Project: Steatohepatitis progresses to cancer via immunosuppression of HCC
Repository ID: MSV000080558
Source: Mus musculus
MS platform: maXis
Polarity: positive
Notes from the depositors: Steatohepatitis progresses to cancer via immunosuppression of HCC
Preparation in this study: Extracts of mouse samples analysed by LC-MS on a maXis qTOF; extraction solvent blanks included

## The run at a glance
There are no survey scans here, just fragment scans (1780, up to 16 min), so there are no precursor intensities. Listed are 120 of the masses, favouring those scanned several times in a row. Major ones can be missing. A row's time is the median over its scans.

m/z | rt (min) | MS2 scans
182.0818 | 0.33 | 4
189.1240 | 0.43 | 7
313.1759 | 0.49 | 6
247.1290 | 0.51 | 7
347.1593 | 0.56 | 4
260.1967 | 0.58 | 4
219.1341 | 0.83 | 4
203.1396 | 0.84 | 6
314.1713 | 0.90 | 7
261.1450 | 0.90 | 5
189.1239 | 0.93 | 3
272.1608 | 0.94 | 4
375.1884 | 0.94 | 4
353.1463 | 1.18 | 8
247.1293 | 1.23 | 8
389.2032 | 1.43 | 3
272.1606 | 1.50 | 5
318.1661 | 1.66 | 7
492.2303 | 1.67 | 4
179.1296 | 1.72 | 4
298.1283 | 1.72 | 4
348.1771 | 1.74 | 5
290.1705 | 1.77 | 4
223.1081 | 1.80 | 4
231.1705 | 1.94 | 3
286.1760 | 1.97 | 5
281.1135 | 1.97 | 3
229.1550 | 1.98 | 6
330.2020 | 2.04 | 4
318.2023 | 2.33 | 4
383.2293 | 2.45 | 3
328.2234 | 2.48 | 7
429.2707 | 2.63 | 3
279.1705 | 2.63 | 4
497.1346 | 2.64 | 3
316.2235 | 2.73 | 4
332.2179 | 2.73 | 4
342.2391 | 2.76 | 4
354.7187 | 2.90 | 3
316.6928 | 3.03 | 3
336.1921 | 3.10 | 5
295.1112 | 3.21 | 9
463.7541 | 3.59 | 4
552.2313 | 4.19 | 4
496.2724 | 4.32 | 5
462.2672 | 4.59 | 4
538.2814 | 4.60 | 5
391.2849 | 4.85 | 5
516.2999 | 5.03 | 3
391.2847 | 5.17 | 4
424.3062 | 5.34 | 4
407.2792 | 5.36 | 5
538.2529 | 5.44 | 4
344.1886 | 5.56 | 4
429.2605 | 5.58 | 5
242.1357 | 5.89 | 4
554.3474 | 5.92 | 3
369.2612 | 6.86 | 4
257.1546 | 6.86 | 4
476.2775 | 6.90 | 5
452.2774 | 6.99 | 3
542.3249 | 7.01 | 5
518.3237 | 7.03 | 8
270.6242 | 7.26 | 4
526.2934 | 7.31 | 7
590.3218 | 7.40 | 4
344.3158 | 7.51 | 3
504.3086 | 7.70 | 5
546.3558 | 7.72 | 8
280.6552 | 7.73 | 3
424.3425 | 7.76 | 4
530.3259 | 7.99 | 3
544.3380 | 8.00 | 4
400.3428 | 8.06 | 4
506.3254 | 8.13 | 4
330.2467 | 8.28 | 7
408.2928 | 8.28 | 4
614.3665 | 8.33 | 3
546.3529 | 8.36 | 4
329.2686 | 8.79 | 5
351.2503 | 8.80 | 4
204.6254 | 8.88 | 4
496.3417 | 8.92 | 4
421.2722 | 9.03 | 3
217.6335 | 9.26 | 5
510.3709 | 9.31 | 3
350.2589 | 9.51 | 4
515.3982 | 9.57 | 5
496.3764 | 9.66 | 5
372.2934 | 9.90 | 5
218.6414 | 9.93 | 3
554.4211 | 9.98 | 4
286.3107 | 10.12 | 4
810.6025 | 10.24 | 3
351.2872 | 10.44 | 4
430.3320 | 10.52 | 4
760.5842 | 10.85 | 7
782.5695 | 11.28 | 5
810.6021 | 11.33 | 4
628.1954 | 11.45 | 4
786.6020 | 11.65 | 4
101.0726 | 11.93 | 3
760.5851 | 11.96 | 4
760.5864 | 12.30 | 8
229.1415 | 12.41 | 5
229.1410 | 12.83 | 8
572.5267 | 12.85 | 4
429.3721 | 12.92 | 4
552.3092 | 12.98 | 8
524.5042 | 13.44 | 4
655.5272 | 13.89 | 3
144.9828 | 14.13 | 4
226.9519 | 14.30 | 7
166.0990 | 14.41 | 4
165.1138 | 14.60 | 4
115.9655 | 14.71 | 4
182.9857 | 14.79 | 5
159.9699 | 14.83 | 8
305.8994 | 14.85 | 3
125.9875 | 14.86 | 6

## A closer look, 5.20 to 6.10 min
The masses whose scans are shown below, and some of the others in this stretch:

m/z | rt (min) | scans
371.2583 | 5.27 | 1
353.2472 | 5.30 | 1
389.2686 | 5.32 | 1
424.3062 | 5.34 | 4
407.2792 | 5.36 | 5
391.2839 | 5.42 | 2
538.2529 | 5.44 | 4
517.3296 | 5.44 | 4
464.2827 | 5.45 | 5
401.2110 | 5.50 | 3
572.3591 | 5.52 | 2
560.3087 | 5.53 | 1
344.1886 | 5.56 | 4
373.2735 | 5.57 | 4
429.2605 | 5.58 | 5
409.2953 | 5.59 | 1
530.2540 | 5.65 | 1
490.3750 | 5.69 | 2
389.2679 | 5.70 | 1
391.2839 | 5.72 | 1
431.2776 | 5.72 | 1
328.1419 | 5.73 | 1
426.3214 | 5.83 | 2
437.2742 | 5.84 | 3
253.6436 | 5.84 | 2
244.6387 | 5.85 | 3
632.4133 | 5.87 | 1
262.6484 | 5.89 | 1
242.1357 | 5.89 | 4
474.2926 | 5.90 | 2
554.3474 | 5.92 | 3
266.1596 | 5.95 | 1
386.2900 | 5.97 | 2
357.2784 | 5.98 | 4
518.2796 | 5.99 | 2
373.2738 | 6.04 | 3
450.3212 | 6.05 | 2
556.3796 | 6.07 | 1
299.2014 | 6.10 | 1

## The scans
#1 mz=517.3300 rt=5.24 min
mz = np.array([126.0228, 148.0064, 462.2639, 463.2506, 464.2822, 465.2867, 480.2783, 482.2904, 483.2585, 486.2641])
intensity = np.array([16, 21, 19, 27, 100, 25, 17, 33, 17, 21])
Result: [M+NH4]+ of C26H45NO6S; a weak lead is Taurodeoxycholic acid, CC(CCC(=O)NCCS(=O)(=O)O)C1CCC2C3CCC4CC(O)CCC4(C)C3CC(O)C12C or something close to it.

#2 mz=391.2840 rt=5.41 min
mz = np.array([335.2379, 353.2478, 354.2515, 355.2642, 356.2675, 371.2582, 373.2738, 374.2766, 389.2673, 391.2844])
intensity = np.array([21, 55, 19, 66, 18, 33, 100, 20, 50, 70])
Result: Ion formula C24H39O4+; adduct and structure open.

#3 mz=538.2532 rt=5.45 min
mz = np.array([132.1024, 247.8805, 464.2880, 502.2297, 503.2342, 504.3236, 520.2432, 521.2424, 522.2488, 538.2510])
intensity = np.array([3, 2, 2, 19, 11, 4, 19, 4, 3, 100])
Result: Precursor loses H2O to 520.2432. Fragments with one fitting formula: 132.1024 C6H14NO2+.

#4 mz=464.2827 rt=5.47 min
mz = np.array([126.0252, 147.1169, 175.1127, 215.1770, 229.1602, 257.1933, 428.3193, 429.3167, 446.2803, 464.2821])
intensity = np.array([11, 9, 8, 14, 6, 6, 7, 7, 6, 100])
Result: Ion formula probably C26H42NO4S+. This scan alone may not settle the call.

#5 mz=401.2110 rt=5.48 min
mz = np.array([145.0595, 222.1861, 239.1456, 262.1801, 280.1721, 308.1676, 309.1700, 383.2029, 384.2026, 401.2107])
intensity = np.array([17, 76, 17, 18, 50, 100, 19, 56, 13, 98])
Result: Likely formula C19H32N2O5S ([M+H]+, ion C19H33N2O5S+). Estimated probability 0.78.
Peak formulas, by exact mass:
222.1861 = C14H24NO+
262.1801 = C16H24NO2+
308.1676 = C17H26NO2S+
383.2029 = C19H31N2O4S+
401.2107 = precursor

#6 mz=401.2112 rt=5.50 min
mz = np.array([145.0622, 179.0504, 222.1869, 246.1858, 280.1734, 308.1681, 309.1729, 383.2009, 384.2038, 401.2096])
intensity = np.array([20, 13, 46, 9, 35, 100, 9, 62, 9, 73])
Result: Likely formula C19H32N2O5S ([M+H]+, ion C19H33N2O5S+). Estimated probability 0.80.
Peak formulas, by exact mass:
145.0622 = C5H9N2O3+
179.0504 = C13H7O+
222.1869 = C14H24NO+
246.1858 = C16H24NO+
280.1734 = C16H26NOS+
308.1681 = C17H26NO2S+
383.2009 = C19H31N2O4S+
401.2096 = precursor

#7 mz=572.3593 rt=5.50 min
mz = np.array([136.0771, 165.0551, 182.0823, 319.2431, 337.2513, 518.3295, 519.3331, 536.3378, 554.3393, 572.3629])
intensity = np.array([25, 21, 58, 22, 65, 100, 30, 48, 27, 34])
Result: Likely Tyr-CA, CC(CCC(=O)NC(Cc1ccc(O)cc1)C(=O)O)C1CCC2C3C(O)CC4CC(O)CCC4(C)C3CC(O)C12C or a close isomer (C33H49NO7, [M+H]+). Estimated probability 0.89.
Chance of each structure for C33H49NO7 [M+H]+:
Tyr-CA, CC(CCC(=O)NC(Cc1ccc(O)cc1)C(=O)O)C1CCC2C3C(O)CC4CC(O)CCC4(C)C3CC(O)C12C (0.19)
not listed (0.81)
Peak formulas, by exact mass:
136.0771 = C8H10NO+
165.0551 = C9H9O3+
182.0823 = C9H12NO3+
319.2431 = C24H31+
518.3295 = C33H44NO4+
536.3378 = C33H46NO5+
572.3629 = precursor

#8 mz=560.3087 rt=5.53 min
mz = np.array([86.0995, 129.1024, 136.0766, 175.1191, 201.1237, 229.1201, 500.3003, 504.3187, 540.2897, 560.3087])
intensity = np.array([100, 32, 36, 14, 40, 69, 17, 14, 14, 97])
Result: Fragments with one fitting formula: 136.0766 C8H10NO+. Often a marker: 136.0766 (tyrosine immonium); isomers are possible.

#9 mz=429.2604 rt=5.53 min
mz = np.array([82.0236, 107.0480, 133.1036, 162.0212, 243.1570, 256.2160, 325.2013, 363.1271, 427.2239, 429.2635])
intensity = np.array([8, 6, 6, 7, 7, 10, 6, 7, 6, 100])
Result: Ion formula probably C24H38NaO5+. This scan alone may not settle the call.

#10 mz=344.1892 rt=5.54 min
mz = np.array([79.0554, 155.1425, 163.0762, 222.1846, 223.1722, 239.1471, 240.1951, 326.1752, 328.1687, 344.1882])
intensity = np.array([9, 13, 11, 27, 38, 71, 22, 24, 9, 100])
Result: Ion formula probably C17H30NO4S+. This scan alone may not settle the call.

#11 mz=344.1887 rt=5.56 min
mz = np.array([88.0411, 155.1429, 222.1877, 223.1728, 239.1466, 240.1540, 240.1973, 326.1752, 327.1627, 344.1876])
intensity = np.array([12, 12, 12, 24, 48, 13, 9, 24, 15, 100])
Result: Precursor loses NH3 to 327.1627.

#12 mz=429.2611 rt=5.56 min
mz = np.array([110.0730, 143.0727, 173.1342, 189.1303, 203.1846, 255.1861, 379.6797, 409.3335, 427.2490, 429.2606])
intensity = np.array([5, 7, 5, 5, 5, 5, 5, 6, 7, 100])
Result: Ion formula probably C24H38NaO5+. This scan alone may not settle the call.

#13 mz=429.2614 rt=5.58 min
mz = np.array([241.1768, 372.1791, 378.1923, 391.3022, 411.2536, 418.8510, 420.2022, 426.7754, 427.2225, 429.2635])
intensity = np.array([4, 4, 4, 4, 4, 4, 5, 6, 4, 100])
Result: Ion formula probably C24H38NaO5+. This scan alone may not settle the call.

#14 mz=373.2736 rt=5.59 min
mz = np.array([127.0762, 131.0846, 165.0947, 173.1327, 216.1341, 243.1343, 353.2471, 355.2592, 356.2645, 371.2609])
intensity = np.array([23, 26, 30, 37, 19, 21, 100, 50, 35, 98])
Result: Ion formula C24H37O3+; adduct and structure open.

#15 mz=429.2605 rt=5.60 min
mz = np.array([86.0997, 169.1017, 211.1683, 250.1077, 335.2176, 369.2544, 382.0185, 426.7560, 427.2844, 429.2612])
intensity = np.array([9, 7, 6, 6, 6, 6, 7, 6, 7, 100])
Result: Ion formula probably C24H38NaO5+. This scan alone may not settle the call.

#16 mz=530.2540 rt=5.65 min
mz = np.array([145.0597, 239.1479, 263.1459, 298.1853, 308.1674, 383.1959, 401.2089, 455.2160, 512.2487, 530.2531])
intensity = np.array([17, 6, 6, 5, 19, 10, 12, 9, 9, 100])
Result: No annotation.

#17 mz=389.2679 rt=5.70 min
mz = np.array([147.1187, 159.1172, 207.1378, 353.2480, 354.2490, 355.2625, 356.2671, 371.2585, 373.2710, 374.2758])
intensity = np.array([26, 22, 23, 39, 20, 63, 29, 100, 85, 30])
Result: Ion formula C24H37O4+; adduct and structure open. This scan alone may not settle the call.

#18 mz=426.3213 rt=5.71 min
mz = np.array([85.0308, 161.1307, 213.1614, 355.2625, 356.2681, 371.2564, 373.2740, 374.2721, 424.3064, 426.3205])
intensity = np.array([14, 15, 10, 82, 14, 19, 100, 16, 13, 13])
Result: Ion formula C24H44NO5+; adduct and structure open. This scan alone may not settle the call.

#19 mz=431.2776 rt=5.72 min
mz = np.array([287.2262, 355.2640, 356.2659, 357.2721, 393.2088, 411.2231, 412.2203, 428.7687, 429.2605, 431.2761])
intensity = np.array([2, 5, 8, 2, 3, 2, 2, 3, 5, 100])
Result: Ion formula C24H40NaO5+; adduct and structure open.

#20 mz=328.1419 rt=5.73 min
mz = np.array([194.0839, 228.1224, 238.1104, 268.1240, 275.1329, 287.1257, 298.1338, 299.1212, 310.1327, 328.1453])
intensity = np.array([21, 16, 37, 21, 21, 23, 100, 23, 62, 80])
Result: Ranked ion formulas (unconfirmed): C14H23N3O4P+ 0.14; C15H23ClN3O3+ 0.13. Precursor loses H2O to 310.1327.

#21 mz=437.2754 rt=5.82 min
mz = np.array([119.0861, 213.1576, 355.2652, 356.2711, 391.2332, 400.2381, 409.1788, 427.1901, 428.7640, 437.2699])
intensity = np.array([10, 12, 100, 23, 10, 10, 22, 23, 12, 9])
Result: Fragments with one fitting formula: 119.0861 C9H11+.

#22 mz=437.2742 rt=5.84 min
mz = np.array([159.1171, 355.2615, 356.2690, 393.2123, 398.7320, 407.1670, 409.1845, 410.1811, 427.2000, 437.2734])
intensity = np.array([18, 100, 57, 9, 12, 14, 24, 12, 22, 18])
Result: Fragments with one fitting formula: 159.1171 C12H15+.

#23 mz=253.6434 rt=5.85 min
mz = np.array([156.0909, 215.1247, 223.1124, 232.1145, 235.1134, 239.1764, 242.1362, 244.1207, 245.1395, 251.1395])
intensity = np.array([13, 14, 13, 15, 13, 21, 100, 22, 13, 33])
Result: No confident match or formula.

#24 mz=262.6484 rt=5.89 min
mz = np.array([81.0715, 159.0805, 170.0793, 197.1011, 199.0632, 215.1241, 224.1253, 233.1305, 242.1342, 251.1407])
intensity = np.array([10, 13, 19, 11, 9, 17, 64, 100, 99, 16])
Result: Not annotated.

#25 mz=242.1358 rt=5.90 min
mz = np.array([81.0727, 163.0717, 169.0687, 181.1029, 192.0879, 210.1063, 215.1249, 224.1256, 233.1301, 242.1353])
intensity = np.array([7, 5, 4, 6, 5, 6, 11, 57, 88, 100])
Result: Precursor loses H2O to 224.1256, HCN to 215.1249.

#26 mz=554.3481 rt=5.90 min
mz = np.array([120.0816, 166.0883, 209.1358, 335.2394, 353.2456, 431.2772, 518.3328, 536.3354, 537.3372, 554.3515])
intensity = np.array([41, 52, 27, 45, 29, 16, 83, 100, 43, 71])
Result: Likely formula C33H47NO6 ([M+H]+, ion C33H48NO6+).

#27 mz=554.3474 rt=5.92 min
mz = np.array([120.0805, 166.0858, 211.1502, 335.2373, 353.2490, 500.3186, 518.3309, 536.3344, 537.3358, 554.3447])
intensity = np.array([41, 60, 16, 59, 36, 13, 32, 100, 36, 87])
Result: Precursor loses 3 H2O to 500.3186. Fragments with one fitting formula: 120.0805 C8H10N+. Often a marker: 120.0805 (phenylalanine immonium); isomers are possible.

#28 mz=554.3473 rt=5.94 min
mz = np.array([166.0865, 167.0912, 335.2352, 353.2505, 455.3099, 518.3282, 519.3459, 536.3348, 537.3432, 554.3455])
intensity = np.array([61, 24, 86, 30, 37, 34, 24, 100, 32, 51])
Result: Precursor loses 2 H2O to 518.3282.

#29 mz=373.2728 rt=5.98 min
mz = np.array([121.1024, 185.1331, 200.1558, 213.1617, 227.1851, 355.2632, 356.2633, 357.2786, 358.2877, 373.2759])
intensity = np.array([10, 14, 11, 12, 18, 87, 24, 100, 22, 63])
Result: Ion formula probably C24H37O3+.

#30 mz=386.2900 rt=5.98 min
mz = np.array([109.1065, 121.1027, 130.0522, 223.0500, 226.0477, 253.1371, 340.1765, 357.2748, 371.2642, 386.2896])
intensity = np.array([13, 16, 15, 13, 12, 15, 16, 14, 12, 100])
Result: Ion formula probably C21H40NO5+. This scan alone may not settle the call.

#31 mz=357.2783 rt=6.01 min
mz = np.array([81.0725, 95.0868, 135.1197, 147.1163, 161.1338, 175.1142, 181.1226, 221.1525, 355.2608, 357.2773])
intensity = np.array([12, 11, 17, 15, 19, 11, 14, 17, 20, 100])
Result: Fragments with one fitting formula: 161.1338 C12H17+.

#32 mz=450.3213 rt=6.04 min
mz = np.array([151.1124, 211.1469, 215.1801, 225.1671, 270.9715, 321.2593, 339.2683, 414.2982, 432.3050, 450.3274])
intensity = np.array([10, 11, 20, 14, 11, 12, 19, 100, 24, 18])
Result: Ion formula C26H44NO5+; adduct and structure open.

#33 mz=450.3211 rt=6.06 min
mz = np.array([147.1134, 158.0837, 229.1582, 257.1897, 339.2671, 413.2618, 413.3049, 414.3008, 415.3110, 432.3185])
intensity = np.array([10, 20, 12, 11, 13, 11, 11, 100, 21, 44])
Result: [M+H]+ of C26H43NO5; a weak lead is glycodeoxycholic acid, CC(CCC(=O)NCC(=O)O)C1CCC2C3CCC4CC(O)CCC4(C)C3CC(O)C12C or something close to it. Estimated probability 0.68.
Chance of each structure for C26H43NO5 [M+H]+:
glycodeoxycholic acid, CC(CCC(=O)NCC(=O)O)C1CCC2C3CCC4CC(O)CCC4(C)C3CC(O)C12C (0.36)
not listed (0.64)
Peak formulas, by exact mass:
257.1897 = C18H25O+
414.3008 = C26H40NO3+
415.3110 = C26H41NO3+•

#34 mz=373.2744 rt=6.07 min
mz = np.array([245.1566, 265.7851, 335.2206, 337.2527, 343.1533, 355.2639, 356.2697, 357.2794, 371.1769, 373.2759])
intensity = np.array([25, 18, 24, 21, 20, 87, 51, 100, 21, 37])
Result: Ion formula C24H37O3+; adduct and structure open.

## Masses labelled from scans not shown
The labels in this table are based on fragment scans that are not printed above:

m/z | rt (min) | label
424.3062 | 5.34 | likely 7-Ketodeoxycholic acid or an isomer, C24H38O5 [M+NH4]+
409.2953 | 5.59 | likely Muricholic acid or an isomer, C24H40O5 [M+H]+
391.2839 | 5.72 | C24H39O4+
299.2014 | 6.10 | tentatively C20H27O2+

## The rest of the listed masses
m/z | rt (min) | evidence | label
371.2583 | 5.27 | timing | probably [M+H-2H2O]+ of the molecule that gives 424.3062 (likely 7-Ketodeoxycholic acid or an isomer)
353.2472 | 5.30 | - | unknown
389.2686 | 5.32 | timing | probably [M+H-H2O]+ of the molecule that gives 424.3062 (likely 7-Ketodeoxycholic acid or an isomer)
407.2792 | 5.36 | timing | probably [M+H]+ of the molecule that gives 424.3062 (likely 7-Ketodeoxycholic acid or an isomer)
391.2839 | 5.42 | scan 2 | probably C24H39O4+
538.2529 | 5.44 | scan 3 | unknown
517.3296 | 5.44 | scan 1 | tentatively Taurodeoxycholic acid or an isomer, C26H45NO6S [M+NH4]+
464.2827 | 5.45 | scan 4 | tentatively C26H42NO4S+
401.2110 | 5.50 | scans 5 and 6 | probably C19H32N2O5S [M+H]+
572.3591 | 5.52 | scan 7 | likely Tyr-CA or an isomer, C33H49NO7 [M+H]+
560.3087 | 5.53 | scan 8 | unknown
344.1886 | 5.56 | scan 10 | tentatively C17H30NO4S+
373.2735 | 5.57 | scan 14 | probably C24H37O3+
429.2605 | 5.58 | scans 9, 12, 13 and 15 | tentatively C24H38NaO5+
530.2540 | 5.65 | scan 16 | unknown
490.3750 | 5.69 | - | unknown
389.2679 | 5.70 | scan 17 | probably C24H37O4+
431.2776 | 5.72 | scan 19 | probably C24H40NaO5+
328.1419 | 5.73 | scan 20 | unknown
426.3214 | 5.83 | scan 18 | probably C24H44NO5+
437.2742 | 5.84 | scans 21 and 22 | unknown
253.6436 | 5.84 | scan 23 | unknown
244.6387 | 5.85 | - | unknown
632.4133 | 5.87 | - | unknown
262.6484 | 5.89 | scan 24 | unknown
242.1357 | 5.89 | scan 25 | unknown
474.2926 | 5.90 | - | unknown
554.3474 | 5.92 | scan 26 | probably C33H47NO6 [M+H]+
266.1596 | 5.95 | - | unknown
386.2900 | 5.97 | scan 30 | tentatively C21H40NO5+
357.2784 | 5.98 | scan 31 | unknown
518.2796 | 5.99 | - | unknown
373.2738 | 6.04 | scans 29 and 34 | tentatively C24H37O3+
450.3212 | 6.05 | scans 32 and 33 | tentatively glycodeoxycholic acid or an isomer, C26H43NO5 [M+H]+
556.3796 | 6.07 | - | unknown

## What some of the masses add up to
- At 5.34 min, 4 masses probably come from one molecule, likely 7-Ketodeoxycholic acid or an isomer (C24H38O5): 424.3062 [M+NH4]+, 407.2792 [M+H]+, 389.2686 [M+H-H2O]+ and 371.2583 [M+H-2H2O]+.